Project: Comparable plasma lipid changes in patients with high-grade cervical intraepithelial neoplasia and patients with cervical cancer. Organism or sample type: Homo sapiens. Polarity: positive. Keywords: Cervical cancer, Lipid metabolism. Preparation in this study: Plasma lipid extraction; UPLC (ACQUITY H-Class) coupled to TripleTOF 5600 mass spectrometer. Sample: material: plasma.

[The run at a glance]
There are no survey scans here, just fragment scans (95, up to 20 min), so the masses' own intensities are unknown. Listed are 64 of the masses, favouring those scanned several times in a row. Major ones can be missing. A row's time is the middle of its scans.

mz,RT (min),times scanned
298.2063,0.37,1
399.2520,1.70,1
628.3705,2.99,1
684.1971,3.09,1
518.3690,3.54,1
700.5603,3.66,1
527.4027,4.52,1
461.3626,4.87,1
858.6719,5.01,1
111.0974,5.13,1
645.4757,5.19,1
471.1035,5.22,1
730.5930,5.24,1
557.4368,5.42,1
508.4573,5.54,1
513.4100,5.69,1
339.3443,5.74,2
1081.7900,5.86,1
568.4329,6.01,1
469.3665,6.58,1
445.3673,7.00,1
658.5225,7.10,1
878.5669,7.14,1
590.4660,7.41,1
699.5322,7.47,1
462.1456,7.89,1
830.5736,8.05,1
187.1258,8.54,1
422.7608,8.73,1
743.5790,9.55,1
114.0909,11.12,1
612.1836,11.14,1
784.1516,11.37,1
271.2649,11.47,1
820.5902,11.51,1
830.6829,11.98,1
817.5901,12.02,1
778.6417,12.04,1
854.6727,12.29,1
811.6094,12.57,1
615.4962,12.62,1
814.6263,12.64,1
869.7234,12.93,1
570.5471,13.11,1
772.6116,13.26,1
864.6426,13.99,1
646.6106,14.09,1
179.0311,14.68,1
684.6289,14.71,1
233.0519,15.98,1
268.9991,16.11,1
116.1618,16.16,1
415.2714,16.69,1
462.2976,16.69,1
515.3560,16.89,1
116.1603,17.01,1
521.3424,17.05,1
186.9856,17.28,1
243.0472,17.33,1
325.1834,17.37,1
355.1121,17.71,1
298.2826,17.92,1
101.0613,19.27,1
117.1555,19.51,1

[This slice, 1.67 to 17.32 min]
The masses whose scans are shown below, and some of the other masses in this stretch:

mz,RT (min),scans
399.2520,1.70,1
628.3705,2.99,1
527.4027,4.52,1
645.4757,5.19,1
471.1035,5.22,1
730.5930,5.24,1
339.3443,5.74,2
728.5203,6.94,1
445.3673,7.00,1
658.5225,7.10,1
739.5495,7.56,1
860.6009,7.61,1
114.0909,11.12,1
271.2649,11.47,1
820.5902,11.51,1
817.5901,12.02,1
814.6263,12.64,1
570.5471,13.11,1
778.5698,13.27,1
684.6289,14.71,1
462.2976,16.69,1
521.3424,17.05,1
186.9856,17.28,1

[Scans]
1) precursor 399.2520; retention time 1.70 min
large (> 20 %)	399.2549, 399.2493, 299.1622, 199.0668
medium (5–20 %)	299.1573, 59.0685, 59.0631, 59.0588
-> Tentative composition C18H40O7P+. This scan alone may not settle the call.

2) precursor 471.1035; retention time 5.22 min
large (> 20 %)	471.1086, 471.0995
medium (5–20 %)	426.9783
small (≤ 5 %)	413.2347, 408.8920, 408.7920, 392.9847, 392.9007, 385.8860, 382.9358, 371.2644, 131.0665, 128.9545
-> Likely inorganic or metal-containing ion. Confidence 0.65.

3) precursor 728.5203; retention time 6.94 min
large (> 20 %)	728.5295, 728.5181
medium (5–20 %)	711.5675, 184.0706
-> Tentative composition C40H75NO8P+.

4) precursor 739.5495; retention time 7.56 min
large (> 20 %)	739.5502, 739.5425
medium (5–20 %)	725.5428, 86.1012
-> Tentative composition C42H77NO7P+. What was isolated is the M+1 isotope of that ion.

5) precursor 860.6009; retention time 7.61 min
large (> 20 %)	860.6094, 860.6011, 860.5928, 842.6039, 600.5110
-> Tentatively the lipid Hex2Cer 34:2;O2 (C46H85NO13, [M+H]+). This scan alone may not settle the call. Confidence 0.64.
Annotated peaks:
  842.6039 C46H84NO12+
  860.6011 precursor
  860.6094 precursor

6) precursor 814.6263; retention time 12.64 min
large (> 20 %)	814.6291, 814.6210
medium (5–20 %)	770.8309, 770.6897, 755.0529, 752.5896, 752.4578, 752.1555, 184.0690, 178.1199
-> Likely formula C46H88NO8P ([M+H]+, ion C46H89NO8P+).

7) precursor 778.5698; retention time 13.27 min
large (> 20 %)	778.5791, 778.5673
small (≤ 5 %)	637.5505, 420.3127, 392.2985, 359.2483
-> Likely formula C45H80NO7P ([M+H]+, ion C45H81NO7P+).

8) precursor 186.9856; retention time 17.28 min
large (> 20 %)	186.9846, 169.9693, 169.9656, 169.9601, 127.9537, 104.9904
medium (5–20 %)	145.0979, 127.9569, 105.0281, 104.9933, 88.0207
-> Likely inorganic or metal-containing ion. Confidence 0.65.

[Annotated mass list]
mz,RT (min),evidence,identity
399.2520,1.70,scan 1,tentatively C18H40O7P+
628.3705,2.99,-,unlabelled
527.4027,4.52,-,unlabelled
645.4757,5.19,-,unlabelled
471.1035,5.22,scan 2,probably an inorganic or metal-containing ion
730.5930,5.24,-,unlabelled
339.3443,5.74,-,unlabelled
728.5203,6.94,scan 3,tentatively C40H75NO8P+
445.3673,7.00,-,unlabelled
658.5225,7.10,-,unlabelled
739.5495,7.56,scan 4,perhaps an isotope peak of C42H77NO7P+
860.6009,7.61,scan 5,"tentatively Hex2Cer 34:2;O2, C46H85NO13 [M+H]+"
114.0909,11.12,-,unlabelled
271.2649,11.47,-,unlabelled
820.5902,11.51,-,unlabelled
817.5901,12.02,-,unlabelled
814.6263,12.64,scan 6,probably C46H88NO8P [M+H]+
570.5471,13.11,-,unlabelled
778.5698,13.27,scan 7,probably C45H80NO7P [M+H]+
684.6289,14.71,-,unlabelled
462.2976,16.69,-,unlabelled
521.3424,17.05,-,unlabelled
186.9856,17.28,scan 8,probably an inorganic or metal-containing ion